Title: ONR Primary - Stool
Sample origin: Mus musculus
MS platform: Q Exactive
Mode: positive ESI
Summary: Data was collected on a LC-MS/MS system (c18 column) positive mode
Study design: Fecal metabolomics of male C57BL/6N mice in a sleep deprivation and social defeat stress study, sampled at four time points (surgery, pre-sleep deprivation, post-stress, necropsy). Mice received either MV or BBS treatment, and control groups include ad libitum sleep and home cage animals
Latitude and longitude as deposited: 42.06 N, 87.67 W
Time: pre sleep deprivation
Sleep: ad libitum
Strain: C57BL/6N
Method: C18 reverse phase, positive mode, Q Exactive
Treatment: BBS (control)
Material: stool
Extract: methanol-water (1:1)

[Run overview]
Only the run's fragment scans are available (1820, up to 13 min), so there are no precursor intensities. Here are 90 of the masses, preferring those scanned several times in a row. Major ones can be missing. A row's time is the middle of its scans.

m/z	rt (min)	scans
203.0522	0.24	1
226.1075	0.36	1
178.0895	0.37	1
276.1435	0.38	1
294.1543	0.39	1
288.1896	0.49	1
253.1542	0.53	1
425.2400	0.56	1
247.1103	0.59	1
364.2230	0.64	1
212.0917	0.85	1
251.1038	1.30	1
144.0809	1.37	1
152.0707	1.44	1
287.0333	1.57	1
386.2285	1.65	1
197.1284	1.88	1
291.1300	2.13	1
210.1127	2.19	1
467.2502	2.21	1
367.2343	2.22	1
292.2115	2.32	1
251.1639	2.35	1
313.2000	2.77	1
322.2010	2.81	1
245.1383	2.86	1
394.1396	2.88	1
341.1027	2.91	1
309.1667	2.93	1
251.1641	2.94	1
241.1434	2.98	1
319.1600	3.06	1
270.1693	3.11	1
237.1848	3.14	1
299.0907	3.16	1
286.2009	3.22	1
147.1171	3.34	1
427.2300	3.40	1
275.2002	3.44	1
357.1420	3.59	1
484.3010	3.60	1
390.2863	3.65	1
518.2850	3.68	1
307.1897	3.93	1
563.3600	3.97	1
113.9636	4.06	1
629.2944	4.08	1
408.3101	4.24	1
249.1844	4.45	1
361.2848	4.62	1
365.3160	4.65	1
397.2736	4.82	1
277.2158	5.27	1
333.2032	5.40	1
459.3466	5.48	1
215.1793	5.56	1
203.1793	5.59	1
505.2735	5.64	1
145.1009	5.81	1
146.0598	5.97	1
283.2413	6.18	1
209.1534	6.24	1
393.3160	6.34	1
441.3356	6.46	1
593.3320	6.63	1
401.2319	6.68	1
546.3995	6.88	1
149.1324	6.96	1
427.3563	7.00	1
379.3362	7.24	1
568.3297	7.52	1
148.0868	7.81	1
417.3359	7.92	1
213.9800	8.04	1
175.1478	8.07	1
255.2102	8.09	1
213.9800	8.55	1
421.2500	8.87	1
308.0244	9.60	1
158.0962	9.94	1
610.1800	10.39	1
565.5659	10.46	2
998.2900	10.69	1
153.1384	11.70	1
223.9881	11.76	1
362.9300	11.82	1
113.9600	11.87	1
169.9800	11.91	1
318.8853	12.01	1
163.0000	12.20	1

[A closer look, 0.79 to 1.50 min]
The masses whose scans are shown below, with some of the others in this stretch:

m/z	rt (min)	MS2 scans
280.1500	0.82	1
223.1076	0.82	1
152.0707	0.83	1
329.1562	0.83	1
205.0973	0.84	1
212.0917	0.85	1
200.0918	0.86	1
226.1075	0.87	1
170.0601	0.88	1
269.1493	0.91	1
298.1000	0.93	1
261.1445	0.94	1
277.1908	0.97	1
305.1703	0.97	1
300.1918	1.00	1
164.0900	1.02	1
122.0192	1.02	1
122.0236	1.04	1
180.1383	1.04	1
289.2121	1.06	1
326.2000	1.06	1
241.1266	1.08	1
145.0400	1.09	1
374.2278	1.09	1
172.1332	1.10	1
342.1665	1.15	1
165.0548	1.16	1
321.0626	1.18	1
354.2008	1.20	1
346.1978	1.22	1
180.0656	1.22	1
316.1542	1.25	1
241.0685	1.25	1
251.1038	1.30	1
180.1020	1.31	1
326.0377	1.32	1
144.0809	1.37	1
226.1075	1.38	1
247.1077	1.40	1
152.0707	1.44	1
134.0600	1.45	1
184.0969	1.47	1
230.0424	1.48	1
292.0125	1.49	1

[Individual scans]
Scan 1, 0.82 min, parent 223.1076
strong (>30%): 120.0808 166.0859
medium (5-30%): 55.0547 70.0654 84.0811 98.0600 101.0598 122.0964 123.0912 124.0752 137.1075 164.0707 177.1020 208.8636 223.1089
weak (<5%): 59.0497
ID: Level 3: C11H14N2O3 | [M+H]+ | Glycyl-L-phenylalanine or isomer | NCC(=O)NC(Cc1ccccc1)C(=O)O. Class: Organic acids and derivatives / Carboxylic acids and derivatives.
Peak formulas, by exact mass: 223.1089: C11H15N2O3+ (precursor); 177.1020: C10H13N2O+ loss of CH2O2; 166.0859: C9H12NO2+ loss of C2H3NO; 122.0964: C8H12N+; 120.0808: C8H10N+; 101.0598: C5H9O2+; 84.0811: C5H10N+; 70.0654: C4H8N+; 55.0547: C4H7+

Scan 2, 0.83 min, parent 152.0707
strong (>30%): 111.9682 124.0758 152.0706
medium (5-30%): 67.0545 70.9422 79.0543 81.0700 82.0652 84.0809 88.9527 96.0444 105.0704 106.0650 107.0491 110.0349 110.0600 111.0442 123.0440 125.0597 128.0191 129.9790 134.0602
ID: The ion is C8H10NO2+. Confidence 1.00.
Peak formulas, by exact mass: 152.0706: C8H10NO2+ (precursor); 134.0602: C8H8NO+ loss of H2O; 125.0597: C7H9O2+ loss of HCN; 124.0758: C7H10NO+ loss of CO; 123.0440: C7H7O2+ loss of CH3N; 111.0442: C6H7O2+ loss of C2H3N; 110.0600: C6H8NO+ loss of C2H2O; 107.0491: C7H7O+ loss of CH3NO; 106.0650: C7H8N+ loss of CH2O2; 96.0444: C5H6NO+ loss of C3H4O; 82.0652: C5H8N+ loss of C3H2O2; 81.0700: C6H9+ loss of C2HNO2; 79.0543: C6H7+ loss of C2H3NO2; 67.0545: C5H7+ loss of C3H3NO2

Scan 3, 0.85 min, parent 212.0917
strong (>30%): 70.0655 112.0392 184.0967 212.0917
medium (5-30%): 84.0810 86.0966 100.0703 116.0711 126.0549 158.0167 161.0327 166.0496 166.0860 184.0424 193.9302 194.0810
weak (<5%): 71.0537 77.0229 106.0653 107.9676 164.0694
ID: The ion is C10H14NO4+. Confidence 0.99.
Peak formulas, by exact mass: 212.0917: C10H14NO4+ (precursor); 194.0810: C10H12NO3+ loss of H2O; 184.0967: C9H14NO3+ loss of CO; 166.0860: C9H12NO2+ loss of CH2O2; 166.0496: C8H8NO3+ loss of C2H6O; 126.0549: C6H8NO2+ loss of C4H6O2; 116.0711: C5H10NO2+ loss of C5H4O2; 112.0392: C5H6NO2+; 106.0653: C7H8N+; 84.0810: C5H10N+; 77.0229: C2H5O3+; 70.0655: C4H8N+

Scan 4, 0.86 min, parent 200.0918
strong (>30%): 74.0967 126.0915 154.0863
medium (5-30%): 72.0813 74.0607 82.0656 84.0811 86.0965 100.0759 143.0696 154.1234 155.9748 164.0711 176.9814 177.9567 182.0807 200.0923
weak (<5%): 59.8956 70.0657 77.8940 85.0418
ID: The ion is C9H14NO4+. Confidence 1.00.
Candidates for C9H13NO4 [M+H]+, with the chance of each: 0.24 1-(2-oxopropanoyl)piperidine-2-carboxylic acid, CC(=O)C(=O)N1CCCCC1C(=O)O; 0.06 1-(2-oxobutanoyl)pyrrolidine-2-carboxylic acid, CCC(=O)C(=O)N1CCCC1C(=O)O; 0.70 none of these
Peak formulas, by exact mass: 200.0923: C9H14NO4+ (precursor); 182.0807: C9H12NO3+ loss of H2O; 164.0711: C9H10NO2+ loss of 2 H2O; 154.0863: C8H12NO2+ loss of CH2O2; 143.0696: C7H11O3+ loss of C2H3NO; 126.0915: C7H12NO+ loss of C2H2O3; 100.0759: C5H10NO+; 86.0965: C5H12N+; 84.0811: C5H10N+; 82.0656: C5H8N+; 74.0607: C3H8NO+; 72.0813: C4H10N+; 70.0657: C4H8N+

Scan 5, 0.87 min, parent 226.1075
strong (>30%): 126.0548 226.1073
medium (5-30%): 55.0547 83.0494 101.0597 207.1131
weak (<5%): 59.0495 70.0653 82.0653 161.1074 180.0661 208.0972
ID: Likely formula C11H15NO4 ([M+H]+, ion C11H16NO4+). Confidence 0.94.
Candidates for C11H15NO4 [M+H]+, with the chance of each: 0.17 5-(3-hydroxy-2-methyl-4-oxo-1-pyridinyl)pentanoic acid, Cc1c(O)c(=O)ccn1CCCCC(=O)O; 0.06 Cc1cc(O)cc(=O)n1CCCCC(=O)O (in silico); 0.77 none of these
Peak formulas, by exact mass: 226.1073: C11H16NO4+ (precursor); 208.0972: C11H14NO3+ loss of H2O; 126.0548: C6H8NO2+; 101.0597: C5H9O2+; 83.0494: C5H7O+; 59.0495: C3H7O+; 55.0547: C4H7+

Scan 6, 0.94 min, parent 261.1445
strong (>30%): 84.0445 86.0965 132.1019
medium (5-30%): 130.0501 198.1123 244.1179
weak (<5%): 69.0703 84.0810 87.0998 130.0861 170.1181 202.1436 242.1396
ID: Level 2: gamma-Glutamylleucine | C11H20N2O5 | [M+H]+ | CC(C)CC(NC(=O)CCC(N)C(=O)O)C(=O)O Isomers are not excluded. Compound class: Organic acids and derivatives / Carboxylic acids and derivatives.
Peak formulas, by exact mass: 244.1179: C11H18NO5+ loss of NH3; 198.1123: C10H16NO3+ loss of CH5NO2; 170.1181: C9H16NO2+ loss of C2H5NO3; 132.1019: C6H14NO2+; 130.0501: C5H8NO3+; 86.0965: C5H12N+; 84.0445: C4H6NO+

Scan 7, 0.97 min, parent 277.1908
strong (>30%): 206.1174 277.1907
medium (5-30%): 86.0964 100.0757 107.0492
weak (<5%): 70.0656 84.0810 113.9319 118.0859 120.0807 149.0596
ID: Likely formula C16H24N2O2 ([M+H]+, ion C16H25N2O2+). Confidence 0.91.
Candidates for C16H24N2O2 [M+H]+, with the chance of each: 0.21 O=C(CCc1ccc(O)cc1)NCCCN1CCCC1 (in silico); 0.79 none of these
Peak formulas, by exact mass: 277.1907: C16H25N2O2+ (precursor); 206.1174: C12H16NO2+ loss of C4H9N; 120.0807: C8H10N+; 107.0492: C7H7O+; 100.0757: C5H10NO+; 86.0964: C5H12N+; 84.0810: C5H10N+

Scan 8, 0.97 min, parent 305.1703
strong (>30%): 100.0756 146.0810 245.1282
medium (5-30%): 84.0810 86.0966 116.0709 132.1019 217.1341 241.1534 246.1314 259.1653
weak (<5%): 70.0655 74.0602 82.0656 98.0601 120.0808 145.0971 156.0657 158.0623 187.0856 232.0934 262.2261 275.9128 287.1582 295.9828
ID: Likely formula C13H24N2O6 ([M+H]+, ion C13H25N2O6+). Confidence 0.96. Likely class: Carboxylic acids and derivatives.
Candidates for C13H24N2O6 [M+H]+, with the chance of each: 0.05 CCC(C)C(NC(=O)C(NC(C)C(=O)O)C(C)O)C(=O)O (in silico); 0.05 CCC(C)C(NC(=O)C(C)NC(C(=O)O)C(C)O)C(=O)O (in silico); 0.90 none of these
Peak formulas, by exact mass: 259.1653: C12H23N2O4+ loss of CH2O2; 146.0810: C6H12NO3+; 132.1019: C6H14NO2+; 116.0709: C5H10NO2+; 100.0756: C5H10NO+; 98.0601: C5H8NO+; 86.0966: C5H12N+; 84.0810: C5H10N+

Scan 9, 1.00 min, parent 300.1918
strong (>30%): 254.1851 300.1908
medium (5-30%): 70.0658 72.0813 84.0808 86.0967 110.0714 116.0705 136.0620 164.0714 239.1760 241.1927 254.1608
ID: Likely formula C14H25N3O4 ([M+H]+, ion C14H26N3O4+). Confidence 0.92.
Peak formulas, by exact mass: 300.1908: C14H26N3O4+ (precursor); 254.1851: C13H24N3O2+ loss of CH2O2; 239.1760: C13H23N2O2+ loss of CH3NO2; 164.0714: C9H10NO2+; 116.0705: C5H10NO2+; 110.0714: C5H8N3+; 86.0967: C5H12N+; 84.0808: C5H10N+; 72.0813: C4H10N+; 70.0658: C4H8N+

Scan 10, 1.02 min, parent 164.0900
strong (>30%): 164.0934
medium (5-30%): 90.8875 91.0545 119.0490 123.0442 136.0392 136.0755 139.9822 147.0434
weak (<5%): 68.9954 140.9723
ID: No annotation.

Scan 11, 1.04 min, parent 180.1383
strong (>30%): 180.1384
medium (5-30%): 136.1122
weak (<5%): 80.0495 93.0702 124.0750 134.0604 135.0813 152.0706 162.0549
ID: The ion is C11H18NO+. Possibly formed in the source. Confidence 0.99.
Peak formulas, by exact mass: 180.1384: C11H18NO+ (precursor); 136.1122: C9H14N+ loss of C2H4O; 135.0813: C9H11O+ loss of C2H7N; 124.0750: C7H10NO+ loss of C4H8; 93.0702: C7H9+ loss of C4H9NO; 80.0495: C5H6N+

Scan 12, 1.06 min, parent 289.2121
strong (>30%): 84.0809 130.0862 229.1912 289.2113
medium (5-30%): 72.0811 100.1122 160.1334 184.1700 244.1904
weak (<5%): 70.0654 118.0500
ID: Likely formula C14H28N2O4 ([M+H]+, ion C14H29N2O4+). Confidence 0.96. Likely class: Carboxylic acids and derivatives.
Peak formulas, by exact mass: 289.2113: C14H29N2O4+ (precursor); 244.1904: C13H26NO3+ loss of CH3NO; 229.1912: C12H25N2O2+ loss of C2H4O2; 184.1700: C11H22NO+; 160.1334: C8H18NO2+; 130.0862: C6H12NO2+; 118.0500: C4H8NO3+; 100.1122: C6H14N+; 84.0809: C5H10N+; 72.0811: C4H10N+

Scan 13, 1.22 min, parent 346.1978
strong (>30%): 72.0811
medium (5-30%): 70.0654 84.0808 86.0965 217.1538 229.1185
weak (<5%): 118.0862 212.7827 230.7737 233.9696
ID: Likely formula C15H27N3O6 ([M+H]+, ion C15H28N3O6+). Confidence 0.95. Likely class: Carboxylic acids and derivatives.
Peak formulas, by exact mass: 229.1185: C10H17N2O4+; 217.1538: C10H21N2O3+; 118.0862: C5H12NO2+; 86.0965: C5H12N+; 84.0808: C5H10N+; 72.0811: C4H10N+; 70.0654: C4H8N+

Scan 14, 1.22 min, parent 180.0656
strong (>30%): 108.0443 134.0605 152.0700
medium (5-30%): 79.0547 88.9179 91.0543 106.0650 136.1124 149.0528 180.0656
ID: The ion is C9H10NO3+. Confidence 1.00.
Candidates, with the chance of each: 0.17 2-[2-formyl-5-(hydroxymethyl)pyrrol-1-yl]propanoic acid, CC(C(=O)O)n1c(C=O)ccc1CO as [M+H-H2O]+ (in silico); 0.04 CC1C(=O)OCc2ccc(C=O)n21 as [M+H]+; 0.79 none of these
Peak formulas, by exact mass: 180.0656: C9H10NO3+ (precursor); 152.0700: C8H10NO2+ loss of CO; 134.0605: C8H8NO+ loss of CH2O2; 108.0443: C6H6NO+ loss of C3H4O2; 106.0650: C7H8N+ loss of C2H2O3; 91.0543: C7H7+ loss of C2H3NO3; 79.0547: C6H7+

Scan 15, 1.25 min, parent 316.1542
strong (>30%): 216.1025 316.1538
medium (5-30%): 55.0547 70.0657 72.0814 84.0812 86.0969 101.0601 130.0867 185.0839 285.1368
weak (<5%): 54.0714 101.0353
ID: The ion is C18H22NO4+. Confidence 0.95.
Peak formulas, by exact mass: 316.1538: C18H22NO4+ (precursor); 285.1368: C17H19NO3+•; 216.1025: C13H14NO2+; 185.0839: C12H11NO+•; 130.0867: C6H12NO2+; 101.0601: C5H9O2+; 86.0969: C5H12N+; 84.0812: C5H10N+; 72.0814: C4H10N+; 70.0657: C4H8N+; 55.0547: C4H7+

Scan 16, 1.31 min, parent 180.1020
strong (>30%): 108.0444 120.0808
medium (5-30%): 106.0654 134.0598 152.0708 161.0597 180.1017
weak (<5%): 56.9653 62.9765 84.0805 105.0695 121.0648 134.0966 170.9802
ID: Likely formula C10H13NO2 ([M+H]+, ion C10H14NO2+). Confidence 0.96.
Candidates for C10H13NO2 [M+H]+, with the chance of each: 0.06 N-[4-(2-hydroxyethyl)phenyl]acetamide, CC(=O)Nc1ccc(CCO)cc1; 0.04 Methyl l-phenylalaninate, COC(=O)C(N)Cc1ccccc1; 0.90 none of these
Peak formulas, by exact mass: 180.1017: C10H14NO2+ (precursor); 152.0708: C8H10NO2+ loss of C2H4; 134.0966: C9H12N+ loss of CH2O2; 134.0598: C8H8NO+ loss of C2H6O; 121.0648: C8H9O+ loss of C2H5NO; 120.0808: C8H10N+ loss of C2H4O2; 108.0444: C6H6NO+ loss of C4H8O; 106.0654: C7H8N+ loss of C3H6O2; 105.0695: C8H9+ loss of C2H5NO2

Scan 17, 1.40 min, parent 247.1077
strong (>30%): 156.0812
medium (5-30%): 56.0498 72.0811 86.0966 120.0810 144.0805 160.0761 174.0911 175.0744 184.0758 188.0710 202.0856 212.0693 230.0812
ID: Likely formula C13H14N2O3 ([M+H]+, ion C13H15N2O3+). Confidence 0.95.
Candidates for C13H14N2O3 [M+H]+, with the chance of each: 0.36 O=C(O)C1Cc2c([nH]c3ccccc23)C(CO)N1; 0.04 N-Acetyltryptophan, CC(=O)NC(Cc1c[nH]c2ccccc12)C(=O)O; 0.60 none of these
Peak formulas, by exact mass: 230.0812: C13H12NO3+ loss of NH3; 202.0856: C12H12NO2+ loss of CH3NO; 188.0710: C11H10NO2+ loss of C2H5NO; 184.0758: C12H10NO+ loss of CH5NO2; 175.0744: C11H11O2+ loss of C2H4N2O; 174.0911: C11H12NO+ loss of C2H3NO2; 160.0761: C10H10NO+ loss of C3H5NO2; 156.0812: C11H10N+ loss of C2H5NO3; 144.0805: C10H10N+; 120.0810: C8H10N+; 72.0811: C4H10N+; 56.0498: C3H6N+

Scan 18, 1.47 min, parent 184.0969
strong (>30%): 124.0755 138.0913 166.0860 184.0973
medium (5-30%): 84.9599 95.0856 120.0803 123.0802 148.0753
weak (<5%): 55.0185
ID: The ion is C9H14NO3+. Confidence 1.00.
Peak formulas, by exact mass: 184.0973: C9H14NO3+ (precursor); 166.0860: C9H12NO2+ loss of H2O; 148.0753: C9H10NO+ loss of 2 H2O; 138.0913: C8H12NO+ loss of CH2O2; 124.0755: C7H10NO+ loss of C2H4O2; 123.0802: C8H11O+ loss of CH3NO2; 120.0803: C8H10N+ loss of CH2O2 + H2O; 95.0856: C7H11+ loss of C2H3NO3; 55.0185: C3H3O+

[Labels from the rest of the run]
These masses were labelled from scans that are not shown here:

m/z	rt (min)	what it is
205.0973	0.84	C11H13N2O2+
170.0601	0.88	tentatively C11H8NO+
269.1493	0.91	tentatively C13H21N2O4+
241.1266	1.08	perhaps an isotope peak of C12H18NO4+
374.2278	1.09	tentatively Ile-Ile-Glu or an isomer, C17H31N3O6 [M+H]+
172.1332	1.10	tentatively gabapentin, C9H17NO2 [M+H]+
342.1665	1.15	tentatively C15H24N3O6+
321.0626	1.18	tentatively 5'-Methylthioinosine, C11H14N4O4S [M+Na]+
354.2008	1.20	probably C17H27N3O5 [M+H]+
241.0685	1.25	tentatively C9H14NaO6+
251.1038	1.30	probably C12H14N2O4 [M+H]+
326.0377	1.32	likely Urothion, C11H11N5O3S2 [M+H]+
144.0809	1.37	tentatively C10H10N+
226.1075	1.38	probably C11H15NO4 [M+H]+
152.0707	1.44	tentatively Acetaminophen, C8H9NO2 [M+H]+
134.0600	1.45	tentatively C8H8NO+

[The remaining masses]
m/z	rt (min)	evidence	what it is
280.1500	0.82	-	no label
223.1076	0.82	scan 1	tentatively Glycyl-L-phenylalanine or an isomer, C11H14N2O3 [M+H]+
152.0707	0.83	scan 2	C8H10NO2+
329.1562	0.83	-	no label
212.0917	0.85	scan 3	C10H14NO4+
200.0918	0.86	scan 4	C9H14NO4+
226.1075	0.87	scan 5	probably C11H15NO4 [M+H]+
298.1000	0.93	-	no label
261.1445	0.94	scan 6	putatively gamma-Glutamylleucine or an isomer, C11H20N2O5 [M+H]+
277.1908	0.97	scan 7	probably C16H24N2O2 [M+H]+
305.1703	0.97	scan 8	probably C13H24N2O6 [M+H]+
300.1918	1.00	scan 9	probably C14H25N3O4 [M+H]+
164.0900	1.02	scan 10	no label
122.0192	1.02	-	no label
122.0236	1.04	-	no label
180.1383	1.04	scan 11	C11H18NO+
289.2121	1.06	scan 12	probably C14H28N2O4 [M+H]+
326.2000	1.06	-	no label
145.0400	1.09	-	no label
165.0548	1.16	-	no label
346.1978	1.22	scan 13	probably C15H27N3O6 [M+H]+
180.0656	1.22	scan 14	C9H10NO3+
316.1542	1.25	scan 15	C18H22NO4+
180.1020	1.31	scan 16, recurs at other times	probably C10H13NO2 [M+H]+ (perhaps background, or a peak's tail)
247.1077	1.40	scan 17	probably C13H14N2O3 [M+H]+
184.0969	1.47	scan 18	C9H14NO3+
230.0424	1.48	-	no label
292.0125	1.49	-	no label